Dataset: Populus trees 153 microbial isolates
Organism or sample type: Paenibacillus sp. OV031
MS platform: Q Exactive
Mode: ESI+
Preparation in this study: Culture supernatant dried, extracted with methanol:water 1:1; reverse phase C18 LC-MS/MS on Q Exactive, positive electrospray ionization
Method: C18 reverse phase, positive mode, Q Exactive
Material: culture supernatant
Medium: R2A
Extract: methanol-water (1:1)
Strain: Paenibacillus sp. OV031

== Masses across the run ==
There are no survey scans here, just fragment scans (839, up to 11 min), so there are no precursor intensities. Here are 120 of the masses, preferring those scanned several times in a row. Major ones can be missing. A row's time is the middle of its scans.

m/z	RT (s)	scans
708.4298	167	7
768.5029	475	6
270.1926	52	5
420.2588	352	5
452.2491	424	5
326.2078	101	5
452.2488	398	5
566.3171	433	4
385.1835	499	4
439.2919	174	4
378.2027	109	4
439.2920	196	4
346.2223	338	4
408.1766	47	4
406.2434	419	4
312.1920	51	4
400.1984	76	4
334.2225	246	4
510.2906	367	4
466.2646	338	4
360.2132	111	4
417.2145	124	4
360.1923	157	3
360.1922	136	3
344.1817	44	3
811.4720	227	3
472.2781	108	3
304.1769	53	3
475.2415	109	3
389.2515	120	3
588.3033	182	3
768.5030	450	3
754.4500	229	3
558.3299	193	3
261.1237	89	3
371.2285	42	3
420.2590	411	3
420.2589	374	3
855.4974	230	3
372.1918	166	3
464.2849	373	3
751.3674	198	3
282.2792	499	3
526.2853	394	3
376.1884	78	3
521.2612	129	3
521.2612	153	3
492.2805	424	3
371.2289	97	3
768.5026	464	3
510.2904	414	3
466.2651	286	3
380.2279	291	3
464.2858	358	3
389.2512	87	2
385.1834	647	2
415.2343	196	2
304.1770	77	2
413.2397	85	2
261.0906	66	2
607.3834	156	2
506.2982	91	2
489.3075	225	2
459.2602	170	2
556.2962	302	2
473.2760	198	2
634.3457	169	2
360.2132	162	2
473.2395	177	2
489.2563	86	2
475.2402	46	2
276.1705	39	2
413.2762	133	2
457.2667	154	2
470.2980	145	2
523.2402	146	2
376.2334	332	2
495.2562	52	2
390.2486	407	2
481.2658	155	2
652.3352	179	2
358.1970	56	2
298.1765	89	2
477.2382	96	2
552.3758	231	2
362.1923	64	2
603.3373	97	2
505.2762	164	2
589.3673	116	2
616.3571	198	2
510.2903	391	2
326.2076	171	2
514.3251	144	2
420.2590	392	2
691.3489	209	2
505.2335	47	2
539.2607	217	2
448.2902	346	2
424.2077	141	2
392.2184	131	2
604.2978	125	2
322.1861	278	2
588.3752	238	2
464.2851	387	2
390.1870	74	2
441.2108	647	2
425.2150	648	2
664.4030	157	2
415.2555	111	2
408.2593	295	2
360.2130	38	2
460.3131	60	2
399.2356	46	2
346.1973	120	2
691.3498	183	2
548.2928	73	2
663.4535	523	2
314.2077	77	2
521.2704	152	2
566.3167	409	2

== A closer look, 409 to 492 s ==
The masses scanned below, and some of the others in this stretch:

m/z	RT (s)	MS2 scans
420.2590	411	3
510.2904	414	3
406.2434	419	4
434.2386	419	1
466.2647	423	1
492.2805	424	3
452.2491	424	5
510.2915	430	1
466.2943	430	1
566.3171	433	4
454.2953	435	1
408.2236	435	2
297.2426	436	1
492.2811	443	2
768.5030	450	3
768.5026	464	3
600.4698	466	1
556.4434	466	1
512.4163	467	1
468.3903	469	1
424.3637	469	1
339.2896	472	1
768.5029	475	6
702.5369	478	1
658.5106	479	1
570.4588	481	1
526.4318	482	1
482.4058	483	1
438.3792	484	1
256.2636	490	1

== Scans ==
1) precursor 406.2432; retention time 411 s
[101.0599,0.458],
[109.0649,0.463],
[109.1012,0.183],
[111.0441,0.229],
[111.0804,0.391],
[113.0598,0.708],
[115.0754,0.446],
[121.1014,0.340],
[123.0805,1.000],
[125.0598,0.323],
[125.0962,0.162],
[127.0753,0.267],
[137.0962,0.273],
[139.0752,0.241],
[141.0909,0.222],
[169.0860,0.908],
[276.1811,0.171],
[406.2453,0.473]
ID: Likely formula C19H32O8 ([M+NH4]+, ion C19H36NO8+). (p = 0.89).
Annotated peaks: 101.0599: C5H9O2+; 109.0649: C7H9O+; 109.1012: C8H13+; 111.0441: C6H7O2+; 111.0804: C7H11O+; 113.0598: C6H9O2+; 115.0754: C6H11O2+; 121.1014: C9H13+; 123.0805: C8H11O+; 125.0598: C7H9O2+; 125.0962: C8H13O+; 127.0753: C7H11O2+; 137.0962: C9H13O+; 139.0752: C8H11O2+; 141.0909: C8H13O2+; 169.0860: C9H13O3+; 276.1811: C13H26NO5+; 406.2453: precursor

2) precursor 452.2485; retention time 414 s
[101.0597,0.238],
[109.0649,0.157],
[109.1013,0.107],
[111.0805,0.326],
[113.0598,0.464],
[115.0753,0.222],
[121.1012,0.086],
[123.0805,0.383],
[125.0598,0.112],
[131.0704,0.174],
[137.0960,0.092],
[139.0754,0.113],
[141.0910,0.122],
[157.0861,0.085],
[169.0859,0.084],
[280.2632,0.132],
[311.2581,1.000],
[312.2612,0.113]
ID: Candidate ion formulas, none certain: C20H38NO10+, score 0.81. If right, neutral C20H34O10, [M+NH4]+. If C20H38NO10+: fragment formulas: 311.2581 C19H35O3+, 169.0859 C9H13O3+, 157.0861 C8H13O3+, 141.0910 C8H13O2+, 139.0754 C8H11O2+, 137.0960 C9H13O+, 131.0704 C6H11O3+, 125.0598 C7H9O2+, 123.0805 C8H11O+, 121.1012 C9H13+, 115.0753 C6H11O2+, 113.0598 C6H9O2+, 111.0805 C7H11O+, 109.1013 C8H13+, 109.0649 C7H9O+, 101.0597 C5H9O2+.

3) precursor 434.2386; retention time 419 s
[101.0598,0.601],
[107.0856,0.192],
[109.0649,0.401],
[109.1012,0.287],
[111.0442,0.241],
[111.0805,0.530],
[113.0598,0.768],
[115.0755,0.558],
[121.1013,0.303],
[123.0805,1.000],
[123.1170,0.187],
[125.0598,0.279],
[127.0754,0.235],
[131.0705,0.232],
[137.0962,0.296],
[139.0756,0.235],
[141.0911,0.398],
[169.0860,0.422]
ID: Ion formula probably C20H36NO9+. (p = 0.75).
Annotated peaks: 101.0598: C5H9O2+; 107.0856: C8H11+; 109.0649: C7H9O+; 109.1012: C8H13+; 111.0442: C6H7O2+; 111.0805: C7H11O+; 113.0598: C6H9O2+; 115.0755: C6H11O2+; 121.1013: C9H13+; 123.0805: C8H11O+; 123.1170: C9H15+; 125.0598: C7H9O2+; 127.0754: C7H11O2+; 131.0705: C6H11O3+; 137.0962: C9H13O+; 139.0756: C8H11O2+; 141.0911: C8H13O2+; 169.0860: C9H13O3+

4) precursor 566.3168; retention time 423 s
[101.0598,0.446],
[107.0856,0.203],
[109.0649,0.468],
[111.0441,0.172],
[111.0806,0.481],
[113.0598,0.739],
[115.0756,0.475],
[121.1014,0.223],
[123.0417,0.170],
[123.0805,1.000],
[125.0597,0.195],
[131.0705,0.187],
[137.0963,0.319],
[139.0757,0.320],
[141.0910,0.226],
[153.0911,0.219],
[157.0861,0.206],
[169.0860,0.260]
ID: Likely formula C26H44O12 ([M+NH4]+, ion C26H48NO12+). (p = 0.71).
Annotated peaks: 101.0598: C5H9O2+; 107.0856: C8H11+; 109.0649: C7H9O+; 111.0441: C6H7O2+; 111.0806: C7H11O+; 113.0598: C6H9O2+; 115.0756: C6H11O2+; 121.1014: C9H13+; 123.0805: C8H11O+; 125.0597: C7H9O2+; 131.0705: C6H11O3+; 137.0963: C9H13O+; 139.0757: C8H11O2+; 141.0910: C8H13O2+; 153.0911: C9H13O2+; 157.0861: C8H13O3+; 169.0860: C9H13O3+

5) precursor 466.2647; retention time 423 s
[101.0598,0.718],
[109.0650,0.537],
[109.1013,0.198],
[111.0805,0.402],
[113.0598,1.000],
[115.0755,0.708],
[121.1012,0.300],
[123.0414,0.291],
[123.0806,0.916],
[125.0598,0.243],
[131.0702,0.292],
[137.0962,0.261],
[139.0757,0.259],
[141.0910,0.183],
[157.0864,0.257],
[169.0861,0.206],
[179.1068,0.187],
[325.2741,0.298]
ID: Likely formula C21H36O10 ([M+NH4]+, ion C21H40NO10+). (p = 0.89).
Annotated peaks: 101.0598: C5H9O2+; 109.0650: C7H9O+; 109.1013: C8H13+; 111.0805: C7H11O+; 113.0598: C6H9O2+; 115.0755: C6H11O2+; 121.1012: C9H13+; 123.0806: C8H11O+; 125.0598: C7H9O2+; 131.0702: C6H11O3+; 137.0962: C9H13O+; 139.0757: C8H11O2+; 141.0910: C8H13O2+; 157.0864: C8H13O3+; 169.0861: C9H13O3+; 179.1068: C11H15O2+; 325.2741: C20H37O3+

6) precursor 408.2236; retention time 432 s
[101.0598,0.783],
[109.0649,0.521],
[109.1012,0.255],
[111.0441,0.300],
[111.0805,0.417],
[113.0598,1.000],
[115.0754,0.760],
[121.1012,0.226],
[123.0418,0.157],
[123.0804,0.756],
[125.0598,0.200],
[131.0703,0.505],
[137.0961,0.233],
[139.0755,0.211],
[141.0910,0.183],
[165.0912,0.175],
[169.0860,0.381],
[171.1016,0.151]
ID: Likely formula C18H30O9 ([M+NH4]+, ion C18H34NO9+). (p = 0.75).
Annotated peaks: 101.0598: C5H9O2+; 109.0649: C7H9O+; 109.1012: C8H13+; 111.0441: C6H7O2+; 111.0805: C7H11O+; 113.0598: C6H9O2+; 115.0754: C6H11O2+; 121.1012: C9H13+; 123.0804: C8H11O+; 125.0598: C7H9O2+; 131.0703: C6H11O3+; 137.0961: C9H13O+; 139.0755: C8H11O2+; 141.0910: C8H13O2+; 165.0912: C10H13O2+; 169.0860: C9H13O3+; 171.1016: C9H15O3+

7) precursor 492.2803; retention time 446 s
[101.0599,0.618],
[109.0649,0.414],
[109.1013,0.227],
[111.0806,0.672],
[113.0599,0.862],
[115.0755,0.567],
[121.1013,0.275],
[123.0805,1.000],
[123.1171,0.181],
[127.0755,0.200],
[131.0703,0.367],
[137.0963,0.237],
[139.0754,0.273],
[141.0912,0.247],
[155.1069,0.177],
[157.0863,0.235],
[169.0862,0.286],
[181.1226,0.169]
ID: Likely formula C23H38O10 ([M+NH4]+, ion C23H42NO10+). (p = 0.86).
Annotated peaks: 101.0599: C5H9O2+; 109.0649: C7H9O+; 109.1013: C8H13+; 111.0806: C7H11O+; 113.0599: C6H9O2+; 115.0755: C6H11O2+; 121.1013: C9H13+; 123.0805: C8H11O+; 123.1171: C9H15+; 127.0755: C7H11O2+; 131.0703: C6H11O3+; 137.0963: C9H13O+; 139.0754: C8H11O2+; 141.0912: C8H13O2+; 155.1069: C9H15O2+; 157.0863: C8H13O3+; 169.0862: C9H13O3+; 181.1226: C11H17O2+

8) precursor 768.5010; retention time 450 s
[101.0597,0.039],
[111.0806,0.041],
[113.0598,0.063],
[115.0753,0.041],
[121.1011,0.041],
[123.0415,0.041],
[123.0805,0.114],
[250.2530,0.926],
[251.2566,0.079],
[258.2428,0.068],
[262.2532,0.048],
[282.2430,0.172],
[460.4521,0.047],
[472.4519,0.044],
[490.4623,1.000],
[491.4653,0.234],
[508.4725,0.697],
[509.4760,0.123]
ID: Likely formula C38H74NO12P ([M+H]+, ion C38H75NO12P+). (p = 0.96). Class: Glycerophospholipids.
Annotated peaks: 111.0806: C7H11O+; 113.0598: C6H9O2+; 115.0753: C6H11O2+; 121.1011: C9H13+; 123.0805: C8H11O+; 250.2530: C17H32N+; 258.2428: C15H32NO2+; 262.2532: C18H32N+; 282.2430: C17H32NO2+; 460.4521: C31H58NO+; 472.4519: C32H58NO+; 490.4623: C32H60NO2+; 508.4725: C32H62NO3+

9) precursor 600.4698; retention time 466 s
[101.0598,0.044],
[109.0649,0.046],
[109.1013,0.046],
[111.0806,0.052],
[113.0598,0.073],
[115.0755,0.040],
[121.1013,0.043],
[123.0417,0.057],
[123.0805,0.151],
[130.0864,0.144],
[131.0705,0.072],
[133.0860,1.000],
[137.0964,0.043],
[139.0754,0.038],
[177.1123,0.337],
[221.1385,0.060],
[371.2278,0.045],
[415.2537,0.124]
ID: Likely Polidocanol, CCCCCCCCCCCCOCCOCCOCCOCCOCCOCCOCCOCCOCCO or a close isomer (C30H62O10, [M+NH4]+). (p = 0.73). Class: Organooxygen compounds.
Annotated peaks: 101.0598: C5H9O2+; 109.0649: C7H9O+; 109.1013: C8H13+; 111.0806: C7H11O+; 113.0598: C6H9O2+; 121.1013: C9H13+; 123.0805: C8H11O+; 131.0705: C6H11O3+; 133.0860: C6H13O3+; 137.0964: C9H13O+; 177.1123: C8H17O4+; 221.1385: C10H21O5+; 371.2278: C16H35O9+; 415.2537: C18H39O10+

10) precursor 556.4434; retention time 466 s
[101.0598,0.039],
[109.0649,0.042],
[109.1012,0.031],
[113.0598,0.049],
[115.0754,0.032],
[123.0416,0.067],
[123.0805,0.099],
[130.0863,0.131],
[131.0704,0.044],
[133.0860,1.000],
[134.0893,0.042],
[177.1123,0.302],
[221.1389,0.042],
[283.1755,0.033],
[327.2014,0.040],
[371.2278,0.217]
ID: [M+NH4]+ of C28H58O9; a weak lead is Octaethylene glycol monododecyl ether, CCCCCCCCCCCCOCCOCCOCCOCCOCCOCCOCCOCCO or something close to it. (p = 0.65). Class: Organooxygen compounds.
Annotated peaks: 109.0649: C7H9O+; 113.0598: C6H9O2+; 123.0805: C8H11O+; 131.0704: C6H11O3+; 133.0860: C6H13O3+; 177.1123: C8H17O4+; 221.1389: C10H21O5+; 327.2014: C14H31O8+; 371.2278: C16H35O9+

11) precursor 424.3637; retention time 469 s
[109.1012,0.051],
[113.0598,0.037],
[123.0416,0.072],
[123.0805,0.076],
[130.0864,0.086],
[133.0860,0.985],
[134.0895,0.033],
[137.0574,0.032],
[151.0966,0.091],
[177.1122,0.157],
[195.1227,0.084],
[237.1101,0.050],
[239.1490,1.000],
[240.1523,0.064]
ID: Likely Laureth-5, CCCCCCCCCCCCOCCOCCOCCOCCOCCO or a close isomer (C22H46O6, [M+NH4]+). (p = 0.78). Class: Organooxygen compounds.
Chance of each structure for C22H46O6 [M+NH4]+: Laureth-5, CCCCCCCCCCCCOCCOCCOCCOCCOCCO (0.43); CCCCCCCCCCC(C)OCCOCCOCCOCCOCCO (0.17); CCCCCCCCCC(CC)OCCOCCOCCOCCOCCO (0.04); CCCCCCCC(CCCC)OCCOCCOCCOCCOCCO (0.03); not listed (0.33)
Annotated peaks: 109.1012: C8H13+; 123.0805: C8H11O+; 151.0966: C6H15O4+; 195.1227: C8H19O5+; 239.1490: C10H23O6+

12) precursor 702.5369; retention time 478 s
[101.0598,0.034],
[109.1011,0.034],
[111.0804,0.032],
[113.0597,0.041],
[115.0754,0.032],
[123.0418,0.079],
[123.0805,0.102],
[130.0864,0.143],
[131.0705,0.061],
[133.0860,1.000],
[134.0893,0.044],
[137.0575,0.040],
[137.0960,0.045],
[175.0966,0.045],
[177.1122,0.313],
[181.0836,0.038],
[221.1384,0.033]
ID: Likely formula C35H72O12 ([M+NH4]+, ion C35H76NO12+). (p = 0.74). Class: Organooxygen compounds.
Chance of each structure for C35H72O12 [M+NH4]+: CCCCCCCCCCCCCOCCOCCOCCOCCOCCOCCOCCOCCOCCOCCOCCO (0.18); CC(C)CCCCCCCCCCOCCOCCOCCOCCOCCOCCOCCOCCOCCOCCOCCO (0.05); not listed (0.77)
Annotated peaks: 113.0597: C6H9O2+; 123.0805: C8H11O+; 131.0705: C6H11O3+; 133.0860: C6H13O3+; 137.0960: C9H13O+; 175.0966: C8H15O4+; 177.1122: C8H17O4+

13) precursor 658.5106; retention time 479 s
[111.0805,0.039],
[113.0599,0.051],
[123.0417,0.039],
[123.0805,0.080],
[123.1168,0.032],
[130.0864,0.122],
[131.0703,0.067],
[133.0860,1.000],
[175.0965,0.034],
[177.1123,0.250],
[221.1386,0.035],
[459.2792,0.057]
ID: Likely formula C33H68O11 ([M+NH4]+, ion C33H72NO11+). (p = 0.73). Class: Organooxygen compounds.
Chance of each structure for C33H68O11 [M+NH4]+: CCCCCCCCCCCC(C)OCCOCCOCCOCCOCCOCCOCCOCCOCCOCCO (0.15); C13-Alcohol-10-ethoxylate, CCCCCCCCCCCCCOCCOCCOCCOCCOCCOCCOCCOCCOCCOCCO (0.10); not listed (0.75)
Annotated peaks: 113.0599: C6H9O2+; 123.0805: C8H11O+; 131.0703: C6H11O3+; 133.0860: C6H13O3+; 177.1123: C8H17O4+; 459.2792: C20H43O11+

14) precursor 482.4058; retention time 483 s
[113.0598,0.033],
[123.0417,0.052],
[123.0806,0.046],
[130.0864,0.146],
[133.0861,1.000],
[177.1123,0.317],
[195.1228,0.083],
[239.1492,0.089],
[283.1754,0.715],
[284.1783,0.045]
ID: Likely formula C25H52O7 ([M+NH4]+, ion C25H56NO7+). (p = 0.89). Class: Organooxygen compounds.
Chance of each structure for C25H52O7 [M+NH4]+: CCCCCCCCCCCCCOCCOCCOCCOCCOCCOCCO (0.24); CCCCCCCCCCCC(C)OCCOCCOCCOCCOCCOCCO (in silico) (0.08); not listed (0.68)
Annotated peaks: 123.0806: C8H11O+; 195.1228: C8H19O5+; 239.1492: C10H23O6+; 283.1754: C12H27O7+

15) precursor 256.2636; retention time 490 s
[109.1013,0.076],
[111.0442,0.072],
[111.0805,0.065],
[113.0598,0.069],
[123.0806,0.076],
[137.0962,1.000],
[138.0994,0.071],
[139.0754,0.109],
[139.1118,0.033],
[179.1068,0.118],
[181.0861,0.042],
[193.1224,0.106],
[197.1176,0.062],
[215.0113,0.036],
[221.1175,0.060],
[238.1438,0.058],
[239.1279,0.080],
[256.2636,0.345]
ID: Candidate ion formulas, none certain: C16H34NO+, score 0.15.

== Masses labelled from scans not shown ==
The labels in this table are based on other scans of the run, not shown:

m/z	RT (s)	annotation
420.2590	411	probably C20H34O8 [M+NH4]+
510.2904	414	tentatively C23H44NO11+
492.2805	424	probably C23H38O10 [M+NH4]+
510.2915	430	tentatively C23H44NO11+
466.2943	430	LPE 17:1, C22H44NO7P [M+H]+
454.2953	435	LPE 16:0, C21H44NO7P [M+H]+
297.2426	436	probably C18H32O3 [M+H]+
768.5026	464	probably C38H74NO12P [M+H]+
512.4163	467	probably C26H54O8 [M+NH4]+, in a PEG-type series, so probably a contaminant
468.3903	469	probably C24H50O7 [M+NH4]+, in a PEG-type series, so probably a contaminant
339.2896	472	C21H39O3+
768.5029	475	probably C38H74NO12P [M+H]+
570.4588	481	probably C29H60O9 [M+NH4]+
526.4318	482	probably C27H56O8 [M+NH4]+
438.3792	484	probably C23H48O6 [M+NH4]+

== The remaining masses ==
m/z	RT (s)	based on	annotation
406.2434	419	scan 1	probably C19H32O8 [M+NH4]+
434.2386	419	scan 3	tentatively C20H36NO9+
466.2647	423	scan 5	probably C21H36O10 [M+NH4]+
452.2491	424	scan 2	not assigned
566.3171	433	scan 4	probably C26H44O12 [M+NH4]+
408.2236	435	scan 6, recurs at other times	probably C18H30O9 [M+NH4]+ (perhaps background, or a peak's tail)
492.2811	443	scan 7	probably C23H38O10 [M+NH4]+
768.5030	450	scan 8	probably C38H74NO12P [M+H]+
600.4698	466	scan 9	likely Polidocanol or an isomer, C30H62O10 [M+NH4]+, usually a lab contaminant
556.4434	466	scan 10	tentatively Octaethylene glycol monododecyl ether or an isomer, C28H58O9 [M+NH4]+, usually a lab contaminant
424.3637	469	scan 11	likely Laureth-5 or an isomer, C22H46O6 [M+NH4]+, usually a lab contaminant
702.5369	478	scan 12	probably C35H72O12 [M+NH4]+
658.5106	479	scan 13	probably C33H68O11 [M+NH4]+
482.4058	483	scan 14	probably C25H52O7 [M+NH4]+
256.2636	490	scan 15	not assigned